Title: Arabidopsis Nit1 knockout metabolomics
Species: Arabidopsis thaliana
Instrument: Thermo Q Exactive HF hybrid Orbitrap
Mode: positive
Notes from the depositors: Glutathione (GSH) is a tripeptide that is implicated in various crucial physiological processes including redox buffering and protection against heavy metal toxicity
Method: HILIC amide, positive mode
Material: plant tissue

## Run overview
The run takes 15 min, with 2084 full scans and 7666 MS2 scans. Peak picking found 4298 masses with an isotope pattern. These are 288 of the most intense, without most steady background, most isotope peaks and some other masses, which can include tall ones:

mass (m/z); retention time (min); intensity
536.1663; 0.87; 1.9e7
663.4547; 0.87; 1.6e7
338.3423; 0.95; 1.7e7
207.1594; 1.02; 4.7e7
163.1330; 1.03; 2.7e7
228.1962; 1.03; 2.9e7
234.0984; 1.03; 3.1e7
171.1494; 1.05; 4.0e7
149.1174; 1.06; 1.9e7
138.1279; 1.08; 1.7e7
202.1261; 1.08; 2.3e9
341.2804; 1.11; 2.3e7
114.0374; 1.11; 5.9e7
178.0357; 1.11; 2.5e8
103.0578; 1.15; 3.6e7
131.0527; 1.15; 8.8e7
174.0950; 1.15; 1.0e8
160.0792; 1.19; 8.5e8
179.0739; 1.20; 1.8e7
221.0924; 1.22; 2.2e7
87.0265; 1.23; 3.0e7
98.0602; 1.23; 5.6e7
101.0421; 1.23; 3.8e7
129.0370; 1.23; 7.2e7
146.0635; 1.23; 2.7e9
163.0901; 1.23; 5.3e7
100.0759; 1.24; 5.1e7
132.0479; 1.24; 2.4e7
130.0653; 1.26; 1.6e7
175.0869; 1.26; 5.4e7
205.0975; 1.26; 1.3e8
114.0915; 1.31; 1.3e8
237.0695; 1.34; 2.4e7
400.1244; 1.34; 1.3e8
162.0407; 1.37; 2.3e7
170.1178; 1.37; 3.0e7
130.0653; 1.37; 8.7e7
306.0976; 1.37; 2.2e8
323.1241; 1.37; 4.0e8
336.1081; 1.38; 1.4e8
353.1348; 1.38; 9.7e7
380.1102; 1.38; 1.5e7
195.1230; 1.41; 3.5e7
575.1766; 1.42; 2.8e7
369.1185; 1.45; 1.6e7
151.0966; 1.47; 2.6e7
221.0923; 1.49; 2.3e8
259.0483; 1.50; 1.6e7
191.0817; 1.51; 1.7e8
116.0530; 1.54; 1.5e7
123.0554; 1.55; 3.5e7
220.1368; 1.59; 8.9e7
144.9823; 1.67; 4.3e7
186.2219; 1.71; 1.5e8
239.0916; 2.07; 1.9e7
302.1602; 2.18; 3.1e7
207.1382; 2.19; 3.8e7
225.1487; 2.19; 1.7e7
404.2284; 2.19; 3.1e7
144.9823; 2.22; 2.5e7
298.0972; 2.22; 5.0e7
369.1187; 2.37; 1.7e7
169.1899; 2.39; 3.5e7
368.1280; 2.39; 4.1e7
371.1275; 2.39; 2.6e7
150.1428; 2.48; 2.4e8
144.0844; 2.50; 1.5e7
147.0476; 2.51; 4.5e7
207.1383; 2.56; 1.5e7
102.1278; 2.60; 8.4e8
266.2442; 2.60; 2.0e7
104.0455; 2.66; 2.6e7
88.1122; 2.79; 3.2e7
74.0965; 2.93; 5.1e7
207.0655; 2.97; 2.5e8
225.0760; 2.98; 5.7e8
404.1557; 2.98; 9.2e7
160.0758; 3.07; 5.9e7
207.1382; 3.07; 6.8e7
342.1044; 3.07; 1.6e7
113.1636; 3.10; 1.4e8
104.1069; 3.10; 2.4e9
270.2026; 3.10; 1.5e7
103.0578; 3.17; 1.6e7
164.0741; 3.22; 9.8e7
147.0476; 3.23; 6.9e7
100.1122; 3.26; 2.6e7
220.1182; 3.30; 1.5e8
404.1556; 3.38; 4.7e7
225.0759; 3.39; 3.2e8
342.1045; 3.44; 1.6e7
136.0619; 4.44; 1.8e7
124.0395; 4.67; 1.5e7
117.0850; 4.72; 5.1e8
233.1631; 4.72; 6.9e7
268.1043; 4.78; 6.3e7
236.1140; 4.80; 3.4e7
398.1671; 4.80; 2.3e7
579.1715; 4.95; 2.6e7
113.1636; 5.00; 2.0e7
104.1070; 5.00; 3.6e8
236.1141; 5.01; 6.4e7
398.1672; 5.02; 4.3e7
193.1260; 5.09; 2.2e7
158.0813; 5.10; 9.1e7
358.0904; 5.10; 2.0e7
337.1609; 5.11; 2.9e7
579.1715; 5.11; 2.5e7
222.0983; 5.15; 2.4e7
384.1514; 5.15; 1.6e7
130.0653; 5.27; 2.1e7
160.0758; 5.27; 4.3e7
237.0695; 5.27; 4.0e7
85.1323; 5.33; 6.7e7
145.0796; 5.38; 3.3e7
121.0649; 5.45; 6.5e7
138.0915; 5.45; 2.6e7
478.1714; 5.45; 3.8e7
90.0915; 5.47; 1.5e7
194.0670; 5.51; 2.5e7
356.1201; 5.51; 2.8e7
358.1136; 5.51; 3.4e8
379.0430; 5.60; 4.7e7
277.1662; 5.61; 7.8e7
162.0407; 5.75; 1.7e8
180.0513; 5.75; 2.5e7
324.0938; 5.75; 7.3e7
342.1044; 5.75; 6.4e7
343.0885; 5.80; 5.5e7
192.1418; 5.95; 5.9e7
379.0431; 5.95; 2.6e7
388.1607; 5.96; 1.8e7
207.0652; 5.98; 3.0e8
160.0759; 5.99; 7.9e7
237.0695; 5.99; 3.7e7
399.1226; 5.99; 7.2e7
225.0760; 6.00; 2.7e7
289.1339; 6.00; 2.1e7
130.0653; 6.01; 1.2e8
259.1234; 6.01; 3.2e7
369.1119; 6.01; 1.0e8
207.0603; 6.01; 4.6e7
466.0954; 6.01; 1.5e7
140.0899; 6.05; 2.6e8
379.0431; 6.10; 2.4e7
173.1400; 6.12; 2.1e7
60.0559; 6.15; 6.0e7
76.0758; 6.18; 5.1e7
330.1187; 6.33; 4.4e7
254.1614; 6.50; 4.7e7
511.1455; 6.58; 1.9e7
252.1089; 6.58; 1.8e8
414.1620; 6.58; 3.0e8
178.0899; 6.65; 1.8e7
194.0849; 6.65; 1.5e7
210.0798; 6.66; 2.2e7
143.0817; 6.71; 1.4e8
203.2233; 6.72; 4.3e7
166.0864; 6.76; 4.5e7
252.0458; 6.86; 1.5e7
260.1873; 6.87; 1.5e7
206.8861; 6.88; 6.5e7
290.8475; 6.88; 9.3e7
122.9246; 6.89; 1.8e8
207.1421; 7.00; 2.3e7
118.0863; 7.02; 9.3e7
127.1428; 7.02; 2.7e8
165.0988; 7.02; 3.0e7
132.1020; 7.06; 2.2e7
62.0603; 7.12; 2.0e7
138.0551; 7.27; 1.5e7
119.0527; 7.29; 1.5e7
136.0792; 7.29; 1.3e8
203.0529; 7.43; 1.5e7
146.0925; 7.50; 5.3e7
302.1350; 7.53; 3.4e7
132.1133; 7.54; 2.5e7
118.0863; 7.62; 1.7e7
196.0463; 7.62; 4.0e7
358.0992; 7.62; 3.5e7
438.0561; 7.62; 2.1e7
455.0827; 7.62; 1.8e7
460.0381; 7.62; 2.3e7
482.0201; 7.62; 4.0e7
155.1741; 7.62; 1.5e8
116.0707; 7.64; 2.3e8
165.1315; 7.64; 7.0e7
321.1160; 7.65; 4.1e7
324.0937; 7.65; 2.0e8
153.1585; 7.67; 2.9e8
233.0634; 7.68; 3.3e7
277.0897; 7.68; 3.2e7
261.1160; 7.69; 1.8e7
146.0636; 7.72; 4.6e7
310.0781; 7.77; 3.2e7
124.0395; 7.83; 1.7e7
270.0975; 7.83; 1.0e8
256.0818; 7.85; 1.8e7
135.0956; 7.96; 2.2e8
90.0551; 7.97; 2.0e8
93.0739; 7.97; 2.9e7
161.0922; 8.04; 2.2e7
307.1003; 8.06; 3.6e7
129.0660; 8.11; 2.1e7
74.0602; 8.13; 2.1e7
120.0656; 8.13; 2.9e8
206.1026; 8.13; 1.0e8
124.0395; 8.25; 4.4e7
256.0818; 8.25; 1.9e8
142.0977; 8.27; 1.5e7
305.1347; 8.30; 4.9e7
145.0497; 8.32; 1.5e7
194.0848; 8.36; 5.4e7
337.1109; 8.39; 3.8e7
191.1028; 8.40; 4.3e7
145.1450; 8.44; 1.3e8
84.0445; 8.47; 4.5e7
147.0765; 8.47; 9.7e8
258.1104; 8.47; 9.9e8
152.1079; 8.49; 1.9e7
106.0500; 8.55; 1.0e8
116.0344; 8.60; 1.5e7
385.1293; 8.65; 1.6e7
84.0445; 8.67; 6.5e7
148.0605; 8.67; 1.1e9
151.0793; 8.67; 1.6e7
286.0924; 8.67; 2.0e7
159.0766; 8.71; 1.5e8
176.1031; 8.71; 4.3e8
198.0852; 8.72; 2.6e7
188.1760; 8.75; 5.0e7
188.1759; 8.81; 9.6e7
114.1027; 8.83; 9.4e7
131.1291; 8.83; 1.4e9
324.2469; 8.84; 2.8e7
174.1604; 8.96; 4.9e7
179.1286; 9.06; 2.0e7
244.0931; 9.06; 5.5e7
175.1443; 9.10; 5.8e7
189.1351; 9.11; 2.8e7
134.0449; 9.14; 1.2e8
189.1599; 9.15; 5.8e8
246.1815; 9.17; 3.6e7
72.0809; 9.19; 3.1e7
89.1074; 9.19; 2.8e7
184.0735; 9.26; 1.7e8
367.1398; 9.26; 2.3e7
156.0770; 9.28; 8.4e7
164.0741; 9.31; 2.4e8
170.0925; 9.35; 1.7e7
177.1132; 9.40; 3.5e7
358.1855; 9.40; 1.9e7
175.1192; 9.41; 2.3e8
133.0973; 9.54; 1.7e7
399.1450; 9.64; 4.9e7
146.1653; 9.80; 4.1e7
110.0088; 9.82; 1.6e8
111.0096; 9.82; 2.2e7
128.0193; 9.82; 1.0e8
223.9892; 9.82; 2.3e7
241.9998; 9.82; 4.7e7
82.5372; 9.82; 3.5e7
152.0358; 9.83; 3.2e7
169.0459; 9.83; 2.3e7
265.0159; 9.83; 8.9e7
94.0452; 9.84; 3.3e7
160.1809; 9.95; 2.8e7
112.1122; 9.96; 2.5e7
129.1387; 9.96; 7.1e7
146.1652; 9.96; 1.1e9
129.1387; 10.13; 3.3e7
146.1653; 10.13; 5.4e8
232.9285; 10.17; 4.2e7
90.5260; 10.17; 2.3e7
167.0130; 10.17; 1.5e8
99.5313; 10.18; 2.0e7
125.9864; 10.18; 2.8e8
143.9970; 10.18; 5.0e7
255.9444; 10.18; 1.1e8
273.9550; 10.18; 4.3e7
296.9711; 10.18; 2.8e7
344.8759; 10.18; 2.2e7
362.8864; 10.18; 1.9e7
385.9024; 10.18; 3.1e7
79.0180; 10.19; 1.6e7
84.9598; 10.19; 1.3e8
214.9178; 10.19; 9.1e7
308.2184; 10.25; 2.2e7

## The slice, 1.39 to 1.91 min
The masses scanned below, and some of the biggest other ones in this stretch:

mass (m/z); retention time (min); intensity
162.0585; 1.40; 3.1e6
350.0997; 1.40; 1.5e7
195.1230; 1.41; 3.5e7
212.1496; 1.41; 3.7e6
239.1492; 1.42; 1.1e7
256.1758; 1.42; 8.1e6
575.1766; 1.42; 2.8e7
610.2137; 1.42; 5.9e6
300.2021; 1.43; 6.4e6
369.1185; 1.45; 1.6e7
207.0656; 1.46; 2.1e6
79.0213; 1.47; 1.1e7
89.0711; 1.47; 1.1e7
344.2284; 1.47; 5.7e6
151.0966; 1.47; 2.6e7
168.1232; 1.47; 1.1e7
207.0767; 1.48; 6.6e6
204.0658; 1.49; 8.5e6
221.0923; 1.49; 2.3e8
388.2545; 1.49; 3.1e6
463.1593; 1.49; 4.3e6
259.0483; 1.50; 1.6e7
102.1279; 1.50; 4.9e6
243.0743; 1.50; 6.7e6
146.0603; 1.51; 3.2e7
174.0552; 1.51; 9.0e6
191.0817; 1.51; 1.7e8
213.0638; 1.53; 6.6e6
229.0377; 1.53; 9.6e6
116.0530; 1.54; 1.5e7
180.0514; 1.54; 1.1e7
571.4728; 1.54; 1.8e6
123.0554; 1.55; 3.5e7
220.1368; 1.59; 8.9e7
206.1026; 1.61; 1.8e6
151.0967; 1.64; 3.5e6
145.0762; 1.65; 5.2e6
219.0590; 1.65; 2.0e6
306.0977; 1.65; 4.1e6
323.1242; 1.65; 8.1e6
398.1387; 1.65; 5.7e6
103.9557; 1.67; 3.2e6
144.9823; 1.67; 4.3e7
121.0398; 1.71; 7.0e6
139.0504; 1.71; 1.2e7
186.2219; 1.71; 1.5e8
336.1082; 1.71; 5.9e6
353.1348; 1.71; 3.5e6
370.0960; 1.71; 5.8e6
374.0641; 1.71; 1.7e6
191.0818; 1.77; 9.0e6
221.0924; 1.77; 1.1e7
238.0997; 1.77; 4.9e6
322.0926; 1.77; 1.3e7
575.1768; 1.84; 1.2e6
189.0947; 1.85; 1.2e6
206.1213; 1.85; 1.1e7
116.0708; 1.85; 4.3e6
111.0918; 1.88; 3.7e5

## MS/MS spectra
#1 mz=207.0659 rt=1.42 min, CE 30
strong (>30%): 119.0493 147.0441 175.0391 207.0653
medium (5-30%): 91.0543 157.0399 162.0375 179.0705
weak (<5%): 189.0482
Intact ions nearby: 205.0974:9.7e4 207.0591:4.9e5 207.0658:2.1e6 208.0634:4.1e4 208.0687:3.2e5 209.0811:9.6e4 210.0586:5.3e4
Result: Ion formula C11H11O4+; adduct and structure open. Possibly formed in the source.
Fragment ions: 207.0653: C11H11O4+ (precursor); 179.0705: C10H11O3+ (CO lost); 175.0391: C10H7O3+ (CH4O lost); 147.0441: C9H7O2+ (C2H4O2 lost); 119.0493: C8H7O+ (C3H4O3 lost); 91.0543: C7H7+ (C4H4O4 lost)

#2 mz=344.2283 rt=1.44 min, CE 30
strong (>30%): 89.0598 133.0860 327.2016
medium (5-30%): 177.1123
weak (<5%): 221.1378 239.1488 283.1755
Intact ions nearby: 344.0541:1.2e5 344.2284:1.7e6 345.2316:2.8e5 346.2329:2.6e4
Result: Best structure, with high confidence: heptaethylene glycol, OCCOCCOCCOCCOCCOCCOCCO (C14H30O8, [M+NH4]+). Class: Organooxygen compounds.
Candidates for C14H30O8 [M+NH4]+, with the chance of each: heptaethylene glycol, OCCOCCOCCOCCOCCOCCOCCO (0.96); not listed (0.04)
Fragment ions: 327.2016: C14H31O8+ (NH3 lost); 239.1488: C10H23O6+ (piece *OCCOCCOCCOCCOCCO); 177.1123: C8H17O4+ (piece *CCOCCOCCOCCO); 133.0860: C6H13O3+ (piece *CCOCCOCCO); 89.0598: C4H9O2+ (piece *CCOCCO)

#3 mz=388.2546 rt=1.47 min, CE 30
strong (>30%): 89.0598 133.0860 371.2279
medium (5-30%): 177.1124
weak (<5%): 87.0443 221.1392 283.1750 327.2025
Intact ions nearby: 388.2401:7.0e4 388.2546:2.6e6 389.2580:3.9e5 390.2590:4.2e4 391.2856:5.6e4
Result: Best structure, with high confidence: Octaethylene glycol, OCCOCCOCCOCCOCCOCCOCCOCCO (C16H34O9, [M+NH4]+).
Candidates for C16H34O9 [M+NH4]+, with the chance of each: Octaethylene glycol, OCCOCCOCCOCCOCCOCCOCCOCCO (0.92); not listed (0.08)
Fragment ions: 371.2279: C16H35O9+ (NH3 lost); 177.1124: C8H17O4+ (piece *CCOCCOCCOCCO); 133.0860: C6H13O3+ (piece *CCOCCOCCO); 89.0598: C4H9O2+ (piece *CCOCCO)

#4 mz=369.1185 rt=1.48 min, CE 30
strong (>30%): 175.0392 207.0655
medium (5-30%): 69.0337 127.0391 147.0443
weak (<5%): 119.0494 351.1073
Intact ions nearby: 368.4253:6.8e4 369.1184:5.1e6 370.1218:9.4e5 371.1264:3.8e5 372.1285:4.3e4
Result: Ion formula C17H21O9+; adduct and structure open.
Fragment ions: 351.1073: C17H19O8+ (H2O lost); 207.0655: C11H11O4+ (C6H10O5 lost); 175.0392: C10H7O3+ (C7H14O6 lost); 147.0443: C9H7O2+; 127.0391: C6H7O3+; 69.0337: C4H5O+

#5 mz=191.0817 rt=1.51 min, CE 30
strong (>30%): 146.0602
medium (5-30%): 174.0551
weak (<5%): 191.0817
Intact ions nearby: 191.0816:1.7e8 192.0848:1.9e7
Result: Ion formula C10H11N2O2+; adduct and structure open.
Fragment ions: 191.0817: C10H11N2O2+ (precursor); 174.0551: C10H8NO2+ (NH3 lost); 146.0602: C9H8NO+ (CH3NO lost)

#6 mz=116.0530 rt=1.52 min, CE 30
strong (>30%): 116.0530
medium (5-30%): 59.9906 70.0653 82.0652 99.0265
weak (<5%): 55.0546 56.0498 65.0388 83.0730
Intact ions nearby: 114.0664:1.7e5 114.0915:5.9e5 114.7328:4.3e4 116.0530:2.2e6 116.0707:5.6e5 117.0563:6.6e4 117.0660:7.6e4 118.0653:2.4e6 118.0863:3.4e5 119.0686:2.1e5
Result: Ion formula C5H10NS+; adduct and structure open.
Fragment ions: 116.0530: C5H10NS+ (precursor); 99.0265: C5H7S+ (NH3 lost); 82.0652: C5H8N+ (H2S lost); 70.0653: C4H8N+ (CH2S lost); 65.0388: C5H5+; 59.9906: CH2NS+ (C4H8 lost); 56.0498: C3H6N+ (C2H4S lost); 55.0546: C4H7+ (CH3NS lost)

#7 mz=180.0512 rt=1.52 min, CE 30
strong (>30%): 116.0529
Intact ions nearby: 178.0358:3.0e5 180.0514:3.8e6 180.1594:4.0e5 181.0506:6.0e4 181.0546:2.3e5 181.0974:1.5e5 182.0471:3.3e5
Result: C6H14NOS2+; most likely C6H13NOS2 as [M+H]+. No structure assigned.
Fragment ions: 116.0529: C5H10NS+ (CH4OS lost)

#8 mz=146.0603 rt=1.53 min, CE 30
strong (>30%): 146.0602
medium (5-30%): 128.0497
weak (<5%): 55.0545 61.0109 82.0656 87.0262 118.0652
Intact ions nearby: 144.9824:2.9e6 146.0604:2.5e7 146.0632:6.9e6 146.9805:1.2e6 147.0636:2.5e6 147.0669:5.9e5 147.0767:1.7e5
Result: Elutes with scan 5, which has this ion among its fragments, so it may be a piece formed before the scan. Without that clue: Ion formula C9H8NO+; adduct and structure open.
Fragment ions: 146.0602: C9H8NO+ (precursor); 128.0497: C9H6N+ (H2O lost); 118.0652: C8H8N+ (CO lost)

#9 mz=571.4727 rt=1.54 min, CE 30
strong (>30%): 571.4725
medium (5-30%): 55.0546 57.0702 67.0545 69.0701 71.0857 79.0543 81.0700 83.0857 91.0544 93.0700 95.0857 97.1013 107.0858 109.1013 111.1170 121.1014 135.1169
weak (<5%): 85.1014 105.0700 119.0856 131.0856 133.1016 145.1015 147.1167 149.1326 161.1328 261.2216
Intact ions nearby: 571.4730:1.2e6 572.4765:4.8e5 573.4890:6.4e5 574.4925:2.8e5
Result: Ion formula C37H63O4+; adduct and structure open.
Fragment ions: 571.4725: C37H63O4+ (precursor); 261.2216: C18H29O+; 161.1328: C12H17+; 149.1326: C11H17+; 147.1167: C11H15+; 145.1015: C11H13+; 135.1169: C10H15+; 133.1016: C10H13+; 131.0856: C10H11+; 121.1014: C9H13+; 119.0856: C9H11+; 111.1170: C8H15+; 109.1013: C8H13+; 107.0858: C8H11+; 105.0700: C8H9+; 97.1013: C7H13+; 95.0857: C7H11+; 93.0700: C7H9+; 91.0544: C7H7+; 85.1014: C6H13+; 83.0857: C6H11+; 81.0700: C6H9+; 79.0543: C6H7+; 71.0857: C5H11+; 69.0701: C5H9+; 67.0545: C5H7+; 57.0702: C4H9+; 55.0546: C4H7+

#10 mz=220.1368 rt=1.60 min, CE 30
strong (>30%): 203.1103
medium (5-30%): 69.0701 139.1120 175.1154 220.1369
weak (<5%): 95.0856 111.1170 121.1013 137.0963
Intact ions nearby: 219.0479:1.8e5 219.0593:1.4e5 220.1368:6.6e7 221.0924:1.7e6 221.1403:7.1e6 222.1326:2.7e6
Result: Ion formula C10H22NO2S+; adduct and structure open.
Fragment ions: 220.1369: C10H22NO2S+ (precursor); 203.1103: C10H19O2S+ (NH3 lost); 175.1154: C9H19OS+ (CH3NO lost); 139.1120: C9H15O+; 111.1170: C8H15+ (C2H7NO2S lost); 95.0856: C7H11+; 69.0701: C5H9+ (C5H13NO2S lost)

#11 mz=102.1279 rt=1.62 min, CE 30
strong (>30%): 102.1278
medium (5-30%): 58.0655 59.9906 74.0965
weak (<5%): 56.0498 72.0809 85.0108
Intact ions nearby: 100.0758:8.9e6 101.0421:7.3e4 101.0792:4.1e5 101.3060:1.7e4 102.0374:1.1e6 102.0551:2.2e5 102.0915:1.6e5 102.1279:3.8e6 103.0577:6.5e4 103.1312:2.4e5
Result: C6H16N+; most likely C6H15N as [M+H]+. No structure assigned.
Candidates for C6H15N [M+H]+, with the chance of each: Triethylamine, CCN(CC)CC (0.45); not listed (0.55)
Fragment ions: 102.1278: C6H16N+ (precursor); 74.0965: C4H12N+ (C2H4 lost); 72.0809: C4H10N+ (C2H6 lost); 58.0655: C3H8N+ (C3H8 lost)

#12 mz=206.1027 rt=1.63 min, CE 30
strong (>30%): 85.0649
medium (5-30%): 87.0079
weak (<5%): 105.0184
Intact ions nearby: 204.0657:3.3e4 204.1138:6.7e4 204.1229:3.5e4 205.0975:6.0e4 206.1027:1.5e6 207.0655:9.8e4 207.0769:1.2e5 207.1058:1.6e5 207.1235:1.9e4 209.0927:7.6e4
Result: Ion formula C8H16NO5+; adduct and structure open.
Fragment ions: 87.0079: C3H3O3+ (C5H13NO2 lost); 85.0649: C5H9O+ (C3H7NO4 lost)

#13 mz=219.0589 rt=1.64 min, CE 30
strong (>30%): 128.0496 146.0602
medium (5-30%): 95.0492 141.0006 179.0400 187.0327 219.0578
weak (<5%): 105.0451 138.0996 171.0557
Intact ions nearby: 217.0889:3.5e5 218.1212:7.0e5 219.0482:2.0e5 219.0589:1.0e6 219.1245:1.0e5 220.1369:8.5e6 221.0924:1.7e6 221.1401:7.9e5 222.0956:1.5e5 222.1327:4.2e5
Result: Ion formula C11H11N2OS+; adduct and structure open.
Fragment ions: 219.0578: C11H11N2OS+ (precursor); 187.0327: C10H7N2S+ (CH4O lost); 171.0557: C10H7N2O+ (CH4S lost); 146.0602: C9H8NO+ (C2H3NS lost); 128.0496: C9H6N+ (C2H5NOS lost); 95.0492: C6H7O+ (C5H4N2S lost)

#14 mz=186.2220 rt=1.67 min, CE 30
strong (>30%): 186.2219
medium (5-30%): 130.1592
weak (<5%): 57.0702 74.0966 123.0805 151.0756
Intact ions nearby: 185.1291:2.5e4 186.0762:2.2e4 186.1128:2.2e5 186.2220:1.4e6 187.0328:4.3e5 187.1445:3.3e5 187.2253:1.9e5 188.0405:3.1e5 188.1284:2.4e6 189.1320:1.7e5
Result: Ion formula C12H28N+; adduct and structure open.
Fragment ions: 186.2219: C12H28N+ (precursor); 130.1592: C8H20N+ (C4H8 lost); 74.0966: C4H12N+ (C8H16 lost); 57.0702: C4H9+ (C8H19N lost)

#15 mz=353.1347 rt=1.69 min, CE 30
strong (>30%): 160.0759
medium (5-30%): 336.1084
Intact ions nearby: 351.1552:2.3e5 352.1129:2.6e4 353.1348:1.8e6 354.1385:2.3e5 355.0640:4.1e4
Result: [M+NH4]+ of C16H17NO7; a weak lead is COn1cc(CC2(O)C(=O)OC3C(O)COC32O)c2ccccc21 or something close to it.
Fragment ions: 336.1084: C16H18NO7+ (NH3 lost); 160.0759: C10H10NO+ (C6H11NO6 lost)

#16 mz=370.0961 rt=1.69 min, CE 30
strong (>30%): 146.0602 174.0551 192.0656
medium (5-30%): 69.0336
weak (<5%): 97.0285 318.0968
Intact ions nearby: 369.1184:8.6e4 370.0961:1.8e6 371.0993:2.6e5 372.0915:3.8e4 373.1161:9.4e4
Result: C16H20NO7S+; most likely C16H19NO7S as [M+H]+. No structure assigned.
Fragment ions: 192.0656: C10H10NO3+ (C6H10O4S lost); 174.0551: C10H8NO2+ (C6H12O5S lost); 146.0602: C9H8NO+; 97.0285: C5H5O2+; 69.0336: C4H5O+

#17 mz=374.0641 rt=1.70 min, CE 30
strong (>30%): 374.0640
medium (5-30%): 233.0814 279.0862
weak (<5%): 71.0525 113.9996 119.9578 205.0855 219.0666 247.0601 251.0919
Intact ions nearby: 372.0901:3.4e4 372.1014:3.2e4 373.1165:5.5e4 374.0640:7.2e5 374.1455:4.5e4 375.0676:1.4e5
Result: Comes out with scan 15, and the two masses fit one molecule, C16H17NO7, as [M+NH4]+ there and [M+K]+ here. [M+K]+ of C16H17NO7; a weak lead is COn1cc(CC2(O)C(=O)OC3C(O)COC32O)c2ccccc21 or something close to it. Another ion of the same compound would help confirm this.
Fragment ions: 374.0640: C16H17KNO7+ (precursor); 279.0862: C14H15O6+ (C2H2KNO lost); 251.0919: C13H15O5+ (C3H2KNO2 lost); 247.0601: C13H11O5+ (C3H6KNO2 lost); 233.0814: C13H13O4+ (C3H4KNO3 lost); 219.0666: C10H14KNO2+•; 205.0855: C12H13O3+ (C4H4KNO4 lost)

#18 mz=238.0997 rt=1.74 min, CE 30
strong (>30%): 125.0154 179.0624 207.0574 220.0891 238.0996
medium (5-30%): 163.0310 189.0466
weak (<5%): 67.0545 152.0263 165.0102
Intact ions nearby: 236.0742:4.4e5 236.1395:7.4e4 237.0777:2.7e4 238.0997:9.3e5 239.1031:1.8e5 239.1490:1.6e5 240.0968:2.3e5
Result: Level 2: Ketamine | C13H16ClNO | [M+H]+ | CNC1(c2ccccc2Cl)CCCCC1=O A positional isomer or stereoisomer could give the same spectrum.
Fragment ions: 238.0996: C13H17ClNO+ (precursor); 220.0891: C13H15ClN+ (H2O lost); 207.0574: C12H12ClO+ (CH5N lost); 189.0466: C12H10Cl+; 179.0624: C11H12Cl+ (C2H5NO lost); 163.0310: C10H8Cl+ (C3H9NO lost); 152.0263: C8H7ClN+ (C5H10O lost); 125.0154: C7H6Cl+ chlorobenzyl; 67.0545: C5H7+ (C8H10ClNO lost)

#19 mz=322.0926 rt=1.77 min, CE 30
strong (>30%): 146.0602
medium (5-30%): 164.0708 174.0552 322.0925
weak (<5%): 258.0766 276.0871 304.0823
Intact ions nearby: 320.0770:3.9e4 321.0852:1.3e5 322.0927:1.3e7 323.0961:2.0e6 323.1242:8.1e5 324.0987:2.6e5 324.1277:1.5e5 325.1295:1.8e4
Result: Ion formula C15H16NO7+; adduct and structure open.
Candidates, with the chance of each: O=C1OC2C(O)COC2(O)C1(O)Cc1c[nH]c2cccc(O)c12 as [M+H]+ (in silico) (0.08); O=C(OC1=C(CO)N=C2C=CC=CC21)C1OC(O)(CO)C(O)C1O as [M+H-H2O]+ (0.03); not listed (0.89)
Fragment ions: 322.0925: C15H16NO7+ (precursor); 276.0871: C14H14NO5+ (CH2O2 lost); 174.0552: C10H8NO2+ (C5H8O5 lost); 164.0708: C9H10NO2+ (C6H6O5 lost); 146.0602: C9H8NO+ (C6H8O6 lost)

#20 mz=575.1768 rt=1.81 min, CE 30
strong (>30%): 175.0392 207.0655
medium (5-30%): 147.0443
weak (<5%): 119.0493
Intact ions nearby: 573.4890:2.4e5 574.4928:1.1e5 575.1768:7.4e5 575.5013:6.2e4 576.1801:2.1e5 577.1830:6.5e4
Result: Ion formula C28H31O13+; adduct and structure open.
Fragment ions: 207.0655: C11H11O4+; 175.0392: C10H7O3+; 147.0443: C9H7O2+; 119.0493: C8H7O+

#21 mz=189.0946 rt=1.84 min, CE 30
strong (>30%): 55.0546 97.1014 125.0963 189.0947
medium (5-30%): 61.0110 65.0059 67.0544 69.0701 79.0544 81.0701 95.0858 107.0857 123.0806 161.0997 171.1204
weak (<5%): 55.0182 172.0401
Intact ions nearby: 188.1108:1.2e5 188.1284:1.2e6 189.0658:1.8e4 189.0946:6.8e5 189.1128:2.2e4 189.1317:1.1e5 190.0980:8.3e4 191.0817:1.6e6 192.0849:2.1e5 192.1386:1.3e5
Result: Ion formula C9H17O2S+; adduct and structure open.
Candidates for C9H18O3S [M+H-H2O]+, with the chance of each: C[S+]([O-])CCCCCCCC(=O)O (in silico) (0.22); not listed (0.78)
Fragment ions: 189.0947: C9H17O2S+ (precursor); 161.0997: C8H17OS+ (CO lost); 125.0963: C8H13O+ (CH4OS lost); 123.0806: C8H11O+; 107.0857: C8H11+; 97.1014: C7H13+ (C2H4O2S lost); 95.0858: C7H11+ (C2H6O2S lost); 81.0701: C6H9+ (C3H8O2S lost); 79.0544: C6H7+; 69.0701: C5H9+ (C4H8O2S lost); 67.0544: C5H7+ (C4H10O2S lost); 65.0059: CH5OS+ (C8H12O lost); 61.0110: C2H5S+ (C7H12O2 lost); 55.0546: C4H7+ (C5H10O2S lost); 55.0182: C3H3O+ (C6H14OS lost)

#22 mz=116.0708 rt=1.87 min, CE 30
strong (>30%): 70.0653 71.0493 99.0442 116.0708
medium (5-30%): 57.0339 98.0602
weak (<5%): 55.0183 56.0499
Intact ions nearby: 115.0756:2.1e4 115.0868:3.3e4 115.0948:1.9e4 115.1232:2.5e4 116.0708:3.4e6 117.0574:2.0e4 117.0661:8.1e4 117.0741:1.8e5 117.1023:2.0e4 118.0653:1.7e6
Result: Ion formula C5H10NO2+; adduct and structure open.
Fragment ions: 116.0708: C5H10NO2+ (precursor); 99.0442: C5H7O2+ (NH3 lost); 98.0602: C5H8NO+ (H2O lost); 71.0493: C4H7O+ (CH3NO lost); 70.0653: C4H8N+ (CH2O2 lost); 57.0339: C3H5O+ (C2H5NO lost); 55.0183: C3H3O+ (C2H7NO lost)

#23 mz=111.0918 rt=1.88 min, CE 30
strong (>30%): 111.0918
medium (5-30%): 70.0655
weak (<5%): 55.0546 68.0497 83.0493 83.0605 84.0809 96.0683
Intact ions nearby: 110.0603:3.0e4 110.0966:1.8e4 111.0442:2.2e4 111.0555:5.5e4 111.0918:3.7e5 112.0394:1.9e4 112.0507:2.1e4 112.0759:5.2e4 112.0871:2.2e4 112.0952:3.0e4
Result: Ion formula C6H11N2+; adduct and structure open.
Fragment ions: 111.0918: C6H11N2+ (precursor); 84.0809: C5H10N+ (HCN lost); 83.0605: C4H7N2+ (C2H4 lost); 70.0655: C4H8N+ (C2H3N lost); 68.0497: C4H6N+ (C2H5N lost); 55.0546: C4H7+ (C2H4N2 lost)

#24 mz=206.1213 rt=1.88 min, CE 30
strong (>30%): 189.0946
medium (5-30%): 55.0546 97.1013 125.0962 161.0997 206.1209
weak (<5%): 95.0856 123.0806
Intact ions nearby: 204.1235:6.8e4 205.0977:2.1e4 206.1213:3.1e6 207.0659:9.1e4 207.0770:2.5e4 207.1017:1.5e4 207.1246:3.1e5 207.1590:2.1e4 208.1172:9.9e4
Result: Ion formula C9H20NO2S+; adduct and structure open.
Fragment ions: 206.1209: C9H20NO2S+ (precursor); 189.0946: C9H17O2S+ (NH3 lost); 161.0997: C8H17OS+ (CH3NO lost); 125.0962: C8H13O+; 123.0806: C8H11O+; 97.1013: C7H13+ (C2H7NO2S lost); 55.0546: C4H7+ (C5H13NO2S lost)

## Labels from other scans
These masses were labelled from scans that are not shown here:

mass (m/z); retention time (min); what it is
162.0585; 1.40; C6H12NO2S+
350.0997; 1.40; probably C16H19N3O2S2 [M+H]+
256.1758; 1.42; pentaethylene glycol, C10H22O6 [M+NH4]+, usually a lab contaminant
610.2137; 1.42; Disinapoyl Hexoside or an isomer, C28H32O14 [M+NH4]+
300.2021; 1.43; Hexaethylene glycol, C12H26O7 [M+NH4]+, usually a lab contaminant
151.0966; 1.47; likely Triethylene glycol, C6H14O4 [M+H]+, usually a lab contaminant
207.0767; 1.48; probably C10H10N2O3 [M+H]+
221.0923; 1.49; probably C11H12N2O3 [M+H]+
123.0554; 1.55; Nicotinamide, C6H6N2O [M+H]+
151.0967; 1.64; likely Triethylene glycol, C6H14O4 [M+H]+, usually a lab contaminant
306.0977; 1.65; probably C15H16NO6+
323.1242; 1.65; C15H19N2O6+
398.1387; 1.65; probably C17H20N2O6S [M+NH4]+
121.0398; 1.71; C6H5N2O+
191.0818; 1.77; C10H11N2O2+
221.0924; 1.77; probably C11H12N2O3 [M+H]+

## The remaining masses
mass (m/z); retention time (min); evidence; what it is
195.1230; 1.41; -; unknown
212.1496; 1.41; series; probably a PEG-type polymer or detergent, one of a series 44.026 Da apart in neutral mass
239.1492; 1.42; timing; probably [M+H]+ of the molecule that gives 256.1758 (pentaethylene glycol), usually a lab contaminant
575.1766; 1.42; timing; probably [M+H-H2O]+ of the molecule that gives 610.2137 (Disinapoyl Hexoside or an isomer)
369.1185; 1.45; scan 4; C17H21O9+
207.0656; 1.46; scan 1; C11H11O4+
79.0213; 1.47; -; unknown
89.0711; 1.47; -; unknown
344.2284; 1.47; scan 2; heptaethylene glycol, C14H30O8 [M+NH4]+, usually a lab contaminant
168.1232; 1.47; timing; probably [M+NH4]+ of the molecule that gives 151.0966 (likely Triethylene glycol), usually a lab contaminant
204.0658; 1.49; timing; probably [M+H-NH3]+ of the molecule that gives 221.0923 (C11H12N2O3)
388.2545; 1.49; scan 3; Octaethylene glycol, C16H34O9 [M+NH4]+, usually a lab contaminant
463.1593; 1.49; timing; probably [2M+Na]+ of the molecule that gives 221.0923 (C11H12N2O3)
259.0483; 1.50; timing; probably [M+K]+ of the molecule that gives 221.0923 (C11H12N2O3)
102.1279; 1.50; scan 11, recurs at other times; probably C6H15N [M+H]+ (perhaps background, or a peak's tail)
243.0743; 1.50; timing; probably [M+Na]+ of the molecule that gives 221.0923 (C11H12N2O3)
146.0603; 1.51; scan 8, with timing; C9H8NO+, probably an in-source fragment of the molecule that gives 191.0817 (C10H10N2O2)
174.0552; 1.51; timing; probably [M+H-NH3]+ of the molecule that gives 191.0817 (C10H10N2O2)
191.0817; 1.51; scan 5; C10H11N2O2+, which with 213.0638, 229.0377, 174.0552 and 146.0603 fits [M+H]+ of C10H10N2O2
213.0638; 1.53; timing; probably [M+Na]+ of the molecule that gives 191.0817 (C10H10N2O2)
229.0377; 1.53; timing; probably [M+K]+ of the molecule that gives 191.0817 (C10H10N2O2)
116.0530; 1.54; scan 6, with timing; C5H10NS+, probably an in-source fragment of the molecule that gives 180.0514 (C6H13NOS2)
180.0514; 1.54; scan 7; probably C6H13NOS2 [M+H]+
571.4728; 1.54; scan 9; C37H63O4+
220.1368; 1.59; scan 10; C10H22NO2S+
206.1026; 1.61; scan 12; C8H16NO5+
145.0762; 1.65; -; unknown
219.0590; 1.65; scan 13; C11H11N2OS+
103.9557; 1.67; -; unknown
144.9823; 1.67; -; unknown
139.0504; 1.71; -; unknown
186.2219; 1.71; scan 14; C12H28N+
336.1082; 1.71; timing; probably [M+H]+ of the molecule that gives 353.1348 (tentatively COn1cc(CC2(O)C(=O)OC3C(O)COC32O)c2ccccc21 or an isomer)
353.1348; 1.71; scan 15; tentatively COn1cc(CC2(O)C(=O)OC3C(O)COC32O)c2ccccc21 or an isomer, C16H17NO7 [M+NH4]+
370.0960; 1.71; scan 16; probably C16H19NO7S [M+H]+
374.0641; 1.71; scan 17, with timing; probably [M+K]+ of the molecule that gives 353.1348 (tentatively COn1cc(CC2(O)C(=O)OC3C(O)COC32O)c2ccccc21 or an isomer)
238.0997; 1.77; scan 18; putatively Ketamine, C13H16ClNO [M+H]+
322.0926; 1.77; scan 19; C15H16NO7+
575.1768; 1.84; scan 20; C28H31O13+
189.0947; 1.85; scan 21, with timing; C9H17O2S+, probably an in-source fragment of the molecule that gives 206.1213 (C9H20NO2S+)
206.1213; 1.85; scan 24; C9H20NO2S+
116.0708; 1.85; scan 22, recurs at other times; C5H10NO2+ (perhaps background, or a peak's tail)
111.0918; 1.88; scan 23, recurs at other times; C6H11N2+ (perhaps background, or a peak's tail)

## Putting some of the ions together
- At 1.42 min, 2 masses probably come from one molecule, pentaethylene glycol (C10H22O6), usually a lab contaminant: 256.1758 [M+NH4]+ and 239.1492 [M+H]+.
- At 1.42 min, 2 masses probably come from one molecule, Disinapoyl Hexoside or an isomer (C28H32O14): 610.2137 [M+NH4]+ and 575.1766 [M+H-H2O]+.
- At 1.47 min, 2 masses probably come from one molecule, likely Triethylene glycol (C6H14O4), usually a lab contaminant: 151.0966 [M+H]+ and 168.1232 [M+NH4]+.
- At 1.49 min, 5 masses probably come from one molecule, C11H12N2O3: 221.0923 [M+H]+, 243.0743 [M+Na]+, 259.0483 [M+K]+, 463.1593 [2M+Na]+ and 204.0658 [M+H-NH3]+.
- At 1.51 min, 5 masses probably come from one molecule, C10H10N2O2: 191.0817 [M+H]+, 213.0638 [M+Na]+, 229.0377 [M+K]+, 174.0552 [M+H-NH3]+ and 146.0603 fragment.
- At 1.54 min, 2 masses probably come from one molecule, C6H13NOS2: 180.0514 [M+H]+ and 116.0530 fragment.
- At 1.71 min, 3 masses probably come from one molecule, tentatively COn1cc(CC2(O)C(=O)OC3C(O)COC32O)c2ccccc21 or an isomer (C16H17NO7): 353.1348 [M+NH4]+, 336.1082 [M+H]+ and 374.0641 [M+K]+.